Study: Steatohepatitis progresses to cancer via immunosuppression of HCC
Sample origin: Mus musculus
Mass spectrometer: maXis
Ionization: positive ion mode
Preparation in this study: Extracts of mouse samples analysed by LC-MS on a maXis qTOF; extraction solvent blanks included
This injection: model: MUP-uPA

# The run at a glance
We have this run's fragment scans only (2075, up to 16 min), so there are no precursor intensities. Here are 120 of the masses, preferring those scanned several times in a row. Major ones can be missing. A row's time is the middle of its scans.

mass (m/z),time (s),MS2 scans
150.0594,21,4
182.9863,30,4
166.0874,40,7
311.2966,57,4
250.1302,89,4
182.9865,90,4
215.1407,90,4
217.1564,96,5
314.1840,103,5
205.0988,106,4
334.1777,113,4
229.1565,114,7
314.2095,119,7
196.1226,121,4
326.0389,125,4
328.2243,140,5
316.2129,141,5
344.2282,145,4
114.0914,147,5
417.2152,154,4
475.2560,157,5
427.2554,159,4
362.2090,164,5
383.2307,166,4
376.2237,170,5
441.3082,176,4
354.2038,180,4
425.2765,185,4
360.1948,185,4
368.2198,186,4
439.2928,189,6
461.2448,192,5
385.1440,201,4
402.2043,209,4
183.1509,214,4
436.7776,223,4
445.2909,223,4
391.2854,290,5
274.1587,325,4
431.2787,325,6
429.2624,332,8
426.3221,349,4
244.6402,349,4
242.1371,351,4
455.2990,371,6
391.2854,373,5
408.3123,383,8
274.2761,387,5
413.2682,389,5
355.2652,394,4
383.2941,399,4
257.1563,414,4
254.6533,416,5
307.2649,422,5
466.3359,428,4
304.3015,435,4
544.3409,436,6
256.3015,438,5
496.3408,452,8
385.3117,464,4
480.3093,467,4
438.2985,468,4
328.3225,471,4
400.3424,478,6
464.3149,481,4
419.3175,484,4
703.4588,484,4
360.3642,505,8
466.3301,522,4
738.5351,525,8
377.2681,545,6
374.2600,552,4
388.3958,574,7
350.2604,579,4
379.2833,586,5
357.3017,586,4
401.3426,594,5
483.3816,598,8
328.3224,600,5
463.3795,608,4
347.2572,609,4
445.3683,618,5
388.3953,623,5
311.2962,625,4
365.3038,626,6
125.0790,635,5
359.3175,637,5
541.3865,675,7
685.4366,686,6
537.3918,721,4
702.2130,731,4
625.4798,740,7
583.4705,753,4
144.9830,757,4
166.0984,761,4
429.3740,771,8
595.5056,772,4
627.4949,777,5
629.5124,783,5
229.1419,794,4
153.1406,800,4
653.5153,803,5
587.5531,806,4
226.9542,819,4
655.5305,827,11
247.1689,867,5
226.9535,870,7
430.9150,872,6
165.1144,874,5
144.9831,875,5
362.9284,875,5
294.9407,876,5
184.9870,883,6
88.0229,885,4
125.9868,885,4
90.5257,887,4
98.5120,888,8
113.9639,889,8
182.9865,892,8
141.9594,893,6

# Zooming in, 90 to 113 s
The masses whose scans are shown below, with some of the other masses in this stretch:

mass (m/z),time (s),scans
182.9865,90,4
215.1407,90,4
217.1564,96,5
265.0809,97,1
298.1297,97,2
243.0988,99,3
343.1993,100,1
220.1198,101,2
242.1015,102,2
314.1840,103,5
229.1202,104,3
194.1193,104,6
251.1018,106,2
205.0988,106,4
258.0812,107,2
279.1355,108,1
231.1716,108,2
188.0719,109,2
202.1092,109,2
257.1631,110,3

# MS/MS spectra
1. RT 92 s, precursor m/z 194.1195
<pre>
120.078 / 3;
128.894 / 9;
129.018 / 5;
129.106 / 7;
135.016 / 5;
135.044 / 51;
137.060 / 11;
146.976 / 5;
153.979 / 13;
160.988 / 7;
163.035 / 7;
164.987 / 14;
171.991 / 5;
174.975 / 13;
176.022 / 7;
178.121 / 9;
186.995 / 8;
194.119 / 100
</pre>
Tentative composition C11H16NO2+. A better scan would help confirm this.

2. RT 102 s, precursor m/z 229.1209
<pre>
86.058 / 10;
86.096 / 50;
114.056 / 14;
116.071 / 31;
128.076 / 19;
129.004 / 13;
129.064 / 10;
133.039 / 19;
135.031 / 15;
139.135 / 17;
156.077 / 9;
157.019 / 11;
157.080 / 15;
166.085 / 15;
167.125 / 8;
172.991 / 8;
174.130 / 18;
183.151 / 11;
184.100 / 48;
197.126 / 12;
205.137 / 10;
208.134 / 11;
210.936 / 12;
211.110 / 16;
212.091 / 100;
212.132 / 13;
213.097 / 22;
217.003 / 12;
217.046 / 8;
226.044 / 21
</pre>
Likely formula C10H16N2O4 ([M+H]+, ion C10H17N2O4+). A better scan would help confirm this. Estimated probability 0.87.
Structure candidates for C10H16N2O4 [M+H]+, most likely first:
0.18 NC(=O)CCCC(=O)N1CCCC1C(=O)O (in silico)
0.04 CC(CC(N)=O)C(=O)N1CCCC1C(=O)O
0.78 other
Peak assignments:
m/z 86.096 C5H12N+
m/z 114.056 C5H8NO2+
m/z 116.071 C5H10NO2+
m/z 133.039 C7H5N2O+
m/z 166.085 C9H12NO2+ (loss of CH5NO2)
m/z 211.110 C10H15N2O3+ (loss of H2O)
m/z 212.091 C10H14NO4+ (loss of NH3)

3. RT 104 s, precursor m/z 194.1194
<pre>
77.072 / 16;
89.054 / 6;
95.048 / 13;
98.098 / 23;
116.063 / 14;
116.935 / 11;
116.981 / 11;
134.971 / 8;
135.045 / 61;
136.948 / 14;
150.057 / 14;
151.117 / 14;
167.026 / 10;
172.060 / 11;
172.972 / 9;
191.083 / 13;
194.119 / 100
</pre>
The ion is C11H16NO2+. A better scan would help confirm this.

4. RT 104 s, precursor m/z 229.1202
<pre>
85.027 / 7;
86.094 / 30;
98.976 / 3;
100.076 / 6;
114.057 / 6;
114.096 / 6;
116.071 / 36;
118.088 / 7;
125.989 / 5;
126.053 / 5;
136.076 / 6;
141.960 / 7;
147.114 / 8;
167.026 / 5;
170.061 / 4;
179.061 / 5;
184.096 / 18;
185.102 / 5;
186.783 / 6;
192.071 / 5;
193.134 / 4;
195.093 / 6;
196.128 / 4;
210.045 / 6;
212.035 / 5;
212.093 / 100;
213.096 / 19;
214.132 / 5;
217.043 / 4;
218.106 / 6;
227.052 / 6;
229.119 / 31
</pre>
Likely formula C10H16N2O4 ([M+H]+, ion C10H17N2O4+). A better scan would help confirm this. Estimated probability 0.91.
Structure candidates for C10H16N2O4 [M+H]+, most likely first:
0.20 NC(=O)CCCC(=O)N1CCCC1C(=O)O (in silico)
0.04 CC(CC(N)=O)C(=O)N1CCCC1C(=O)O
0.76 other
Peak assignments:
m/z 85.027 C4H5O2+
m/z 100.076 C5H10NO+
m/z 114.057 C5H8NO2+
m/z 116.071 C5H10NO2+
m/z 118.088 C5H12NO2+
m/z 136.076 C8H10NO+ (loss of C2H7NO3)
m/z 147.114 C6H15N2O2+ (loss of C4H2O2)
m/z 184.096 C9H14NO3+ (loss of CH3NO)
m/z 212.093 C10H14NO4+ (loss of NH3)
m/z 229.119 C10H17N2O4+ precursor

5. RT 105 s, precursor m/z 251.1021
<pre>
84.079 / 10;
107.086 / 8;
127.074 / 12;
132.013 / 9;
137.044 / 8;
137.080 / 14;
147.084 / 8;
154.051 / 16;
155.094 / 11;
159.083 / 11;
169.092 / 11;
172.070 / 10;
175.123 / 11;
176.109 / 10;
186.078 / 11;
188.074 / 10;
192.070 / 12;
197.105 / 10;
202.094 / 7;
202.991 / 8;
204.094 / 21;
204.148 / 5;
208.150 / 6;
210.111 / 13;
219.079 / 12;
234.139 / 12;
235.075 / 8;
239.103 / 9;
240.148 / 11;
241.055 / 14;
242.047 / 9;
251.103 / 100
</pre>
Elutes with scan 2, and the two masses fit one molecule, C10H16N2O4, as [M+H]+ there and [M+Na]+ here. So this ion is probably C10H16N2NaO4+.

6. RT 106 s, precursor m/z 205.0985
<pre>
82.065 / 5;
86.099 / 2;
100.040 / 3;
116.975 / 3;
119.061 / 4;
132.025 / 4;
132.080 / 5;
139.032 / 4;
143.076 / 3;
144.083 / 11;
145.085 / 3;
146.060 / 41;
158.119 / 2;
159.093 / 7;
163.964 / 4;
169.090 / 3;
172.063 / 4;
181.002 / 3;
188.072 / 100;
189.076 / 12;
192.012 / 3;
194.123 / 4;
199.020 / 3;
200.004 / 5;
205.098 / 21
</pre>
Likely Tryptophan, NC(Cc1c[nH]c2ccccc12)C(=O)O (C11H12N2O2, [M+H]+). Estimated probability 0.85. Likely class: Indoles and derivatives. A better scan would help confirm this.
Structure candidates for C11H12N2O2 [M+H]+, most likely first:
0.85 Tryptophan, NC(Cc1c[nH]c2ccccc12)C(=O)O
0.15 other
Peak assignments:
m/z 82.065 C5H8N+
m/z 119.061 C7H7N2+ (loss of C4H6O2)
m/z 132.080 C9H10N+ (*Cc1c[nH]c2ccccc12)
m/z 146.060 C9H8NO+ (loss of C2H5NO)
m/z 188.072 C11H10NO2+ (loss of NH3)
m/z 205.098 C11H13N2O2+ precursor

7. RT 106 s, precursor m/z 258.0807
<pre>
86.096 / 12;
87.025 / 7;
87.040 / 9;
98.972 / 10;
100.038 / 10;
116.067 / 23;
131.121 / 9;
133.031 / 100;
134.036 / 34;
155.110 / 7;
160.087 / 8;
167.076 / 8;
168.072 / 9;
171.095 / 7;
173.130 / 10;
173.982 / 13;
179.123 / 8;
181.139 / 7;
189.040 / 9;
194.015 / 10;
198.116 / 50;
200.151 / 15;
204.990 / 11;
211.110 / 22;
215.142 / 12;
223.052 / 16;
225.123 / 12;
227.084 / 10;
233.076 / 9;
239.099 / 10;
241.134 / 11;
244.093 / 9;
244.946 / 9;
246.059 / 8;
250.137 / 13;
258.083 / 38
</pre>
Low-mass fragments fit 86.096 C5H12N+.

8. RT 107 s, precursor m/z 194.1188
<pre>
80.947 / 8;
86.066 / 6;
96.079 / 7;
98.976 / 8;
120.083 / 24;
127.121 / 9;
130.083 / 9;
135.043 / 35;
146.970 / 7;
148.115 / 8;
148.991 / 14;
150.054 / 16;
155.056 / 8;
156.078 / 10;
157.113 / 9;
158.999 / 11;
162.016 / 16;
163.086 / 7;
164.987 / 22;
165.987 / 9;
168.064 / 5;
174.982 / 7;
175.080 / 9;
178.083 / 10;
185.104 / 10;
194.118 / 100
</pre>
Tentative composition C11H16NO2+. A better scan would help confirm this.

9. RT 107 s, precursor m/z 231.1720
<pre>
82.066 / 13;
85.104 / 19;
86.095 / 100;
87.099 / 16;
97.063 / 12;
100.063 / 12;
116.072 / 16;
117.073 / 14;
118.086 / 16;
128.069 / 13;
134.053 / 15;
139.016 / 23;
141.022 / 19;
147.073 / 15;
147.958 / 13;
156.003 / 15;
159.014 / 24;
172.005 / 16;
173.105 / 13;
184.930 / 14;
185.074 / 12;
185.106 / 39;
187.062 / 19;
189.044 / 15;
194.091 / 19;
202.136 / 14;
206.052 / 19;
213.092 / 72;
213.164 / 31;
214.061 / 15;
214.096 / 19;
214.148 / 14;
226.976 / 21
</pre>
Low-mass fragments fit 118.086 C5H12NO2+, 116.072 C5H10NO2+, 82.066 C5H8N+.

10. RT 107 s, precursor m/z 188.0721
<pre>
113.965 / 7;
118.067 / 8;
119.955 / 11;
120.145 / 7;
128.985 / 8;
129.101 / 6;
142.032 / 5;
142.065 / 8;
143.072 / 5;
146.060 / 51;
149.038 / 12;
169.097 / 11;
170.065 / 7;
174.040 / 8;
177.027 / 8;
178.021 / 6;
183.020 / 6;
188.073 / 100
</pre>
Appears at about the same time as scan 6, and together they fit one molecule, C11H12N2O2, as [M+H]+ there and [M+H-NH3]+ here. Without that clue: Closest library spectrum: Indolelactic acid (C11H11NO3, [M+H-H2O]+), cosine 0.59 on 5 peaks; too weak to name it. Candidate ion formulas, none certain: C11H10NO2+ 0.49. Mass differences fit CH2O2 to 142.065. Low-mass fragments fit 142.065 C10H8N+.

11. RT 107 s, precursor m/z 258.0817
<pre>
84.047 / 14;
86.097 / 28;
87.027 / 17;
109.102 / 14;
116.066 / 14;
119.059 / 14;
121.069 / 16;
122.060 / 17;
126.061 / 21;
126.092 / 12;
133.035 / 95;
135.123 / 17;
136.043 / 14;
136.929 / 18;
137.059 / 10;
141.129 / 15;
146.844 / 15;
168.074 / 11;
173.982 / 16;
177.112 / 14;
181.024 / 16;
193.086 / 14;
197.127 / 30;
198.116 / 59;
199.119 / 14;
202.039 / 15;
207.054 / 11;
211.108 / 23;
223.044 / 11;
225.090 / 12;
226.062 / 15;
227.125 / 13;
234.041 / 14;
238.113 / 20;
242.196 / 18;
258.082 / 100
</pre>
Mass differences fit H2O + NH3 to 223.044. Low-mass fragments fit 109.102 C8H13+, 86.097 C5H12N+.

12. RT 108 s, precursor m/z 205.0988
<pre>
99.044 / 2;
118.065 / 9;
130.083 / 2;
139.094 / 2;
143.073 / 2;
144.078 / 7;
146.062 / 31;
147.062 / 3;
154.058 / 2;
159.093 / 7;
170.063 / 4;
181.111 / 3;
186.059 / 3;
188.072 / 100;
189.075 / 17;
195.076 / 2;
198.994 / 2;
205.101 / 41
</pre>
Likely Tryptophan, NC(Cc1c[nH]c2ccccc12)C(=O)O (C11H12N2O2, [M+H]+). A better scan would help confirm this. Estimated probability 0.87.
Structure candidates for C11H12N2O2 [M+H]+, most likely first:
0.87 Tryptophan, NC(Cc1c[nH]c2ccccc12)C(=O)O
0.13 other
Peak assignments:
m/z 118.065 C8H8N+ (*c1c[nH]c2ccccc12)
m/z 159.093 C10H11N2+ tryptophan immonium
m/z 188.072 C11H10NO2+ (loss of NH3)

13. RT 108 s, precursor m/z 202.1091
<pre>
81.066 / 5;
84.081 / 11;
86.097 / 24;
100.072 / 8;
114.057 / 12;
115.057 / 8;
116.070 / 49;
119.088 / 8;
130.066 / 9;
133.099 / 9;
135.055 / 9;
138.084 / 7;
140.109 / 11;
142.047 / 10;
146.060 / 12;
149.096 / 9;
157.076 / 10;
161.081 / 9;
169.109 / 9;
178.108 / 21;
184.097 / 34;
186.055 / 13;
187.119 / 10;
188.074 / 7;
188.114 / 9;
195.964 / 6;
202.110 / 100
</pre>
Candidate ion formulas, none certain: C9H16NO4+ 0.67. Under C9H16NO4+: peaks explained: 184.097 C9H14NO3+, 161.081 C7H13O4+, 130.066 C9H8N+, 116.070 C5H10NO2+, 114.057 C5H8NO2+, 86.097 C5H12N+, 84.081 C5H10N+.

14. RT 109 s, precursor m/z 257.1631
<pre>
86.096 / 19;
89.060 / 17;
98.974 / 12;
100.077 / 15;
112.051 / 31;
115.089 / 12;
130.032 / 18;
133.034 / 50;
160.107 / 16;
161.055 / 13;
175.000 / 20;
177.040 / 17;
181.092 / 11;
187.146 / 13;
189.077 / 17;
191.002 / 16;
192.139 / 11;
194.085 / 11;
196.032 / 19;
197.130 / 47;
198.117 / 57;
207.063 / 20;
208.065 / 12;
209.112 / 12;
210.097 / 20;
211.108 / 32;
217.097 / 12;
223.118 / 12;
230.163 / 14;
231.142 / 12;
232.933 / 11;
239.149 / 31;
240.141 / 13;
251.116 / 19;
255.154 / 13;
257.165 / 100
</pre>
Low-mass fragments fit 86.096 C5H12N+.

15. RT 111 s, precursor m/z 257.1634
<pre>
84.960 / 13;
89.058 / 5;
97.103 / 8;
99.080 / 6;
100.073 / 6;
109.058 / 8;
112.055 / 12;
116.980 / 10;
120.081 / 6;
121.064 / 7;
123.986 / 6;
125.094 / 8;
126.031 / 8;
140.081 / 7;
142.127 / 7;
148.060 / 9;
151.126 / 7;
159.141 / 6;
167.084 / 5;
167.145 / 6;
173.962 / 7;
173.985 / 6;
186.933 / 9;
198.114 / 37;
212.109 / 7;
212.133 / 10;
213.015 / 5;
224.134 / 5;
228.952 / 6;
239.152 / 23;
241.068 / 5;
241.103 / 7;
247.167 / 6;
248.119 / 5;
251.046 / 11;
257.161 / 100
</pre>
Tentative composition C11H21N4O3+. A better scan would help confirm this.

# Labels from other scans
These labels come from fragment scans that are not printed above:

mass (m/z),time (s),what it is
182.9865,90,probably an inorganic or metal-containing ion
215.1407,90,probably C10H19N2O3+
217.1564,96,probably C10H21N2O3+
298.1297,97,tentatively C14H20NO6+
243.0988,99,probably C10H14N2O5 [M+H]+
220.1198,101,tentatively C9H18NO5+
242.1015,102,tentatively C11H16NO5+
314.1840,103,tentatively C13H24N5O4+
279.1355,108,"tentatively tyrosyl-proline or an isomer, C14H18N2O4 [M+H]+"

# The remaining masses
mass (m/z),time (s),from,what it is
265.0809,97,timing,probably [M+Na]+ of the molecule that gives 243.0988 (C10H14N2O5)
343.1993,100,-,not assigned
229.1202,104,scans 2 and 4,probably C10H16N2O4 [M+H]+
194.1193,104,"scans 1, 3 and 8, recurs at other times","tentatively C11H16NO2+ (perhaps background, or a peak's tail)"
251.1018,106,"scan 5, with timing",probably [M+Na]+ of the molecule that gives 229.1202 (C10H16N2O4)
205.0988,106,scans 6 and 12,"likely Tryptophan, C11H12N2O2 [M+H]+"
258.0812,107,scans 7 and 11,not assigned
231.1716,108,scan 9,not assigned
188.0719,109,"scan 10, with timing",probably [M+H-NH3]+ of the molecule that gives 205.0988 (likely Tryptophan)
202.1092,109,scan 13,not assigned
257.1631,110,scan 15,tentatively C11H21N4O3+

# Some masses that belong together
- At 99 s, 2 masses probably come from one molecule, C10H14N2O5: 243.0988 [M+H]+ and 265.0809 [M+Na]+.
- At 104 s, 2 masses probably come from one molecule, C10H16N2O4: 229.1202 [M+H]+ and 251.1018 [M+Na]+.
- At 106 s, 2 masses probably come from one molecule, likely Tryptophan (C11H12N2O2): 205.0988 [M+H]+ and 188.0719 [M+H-NH3]+.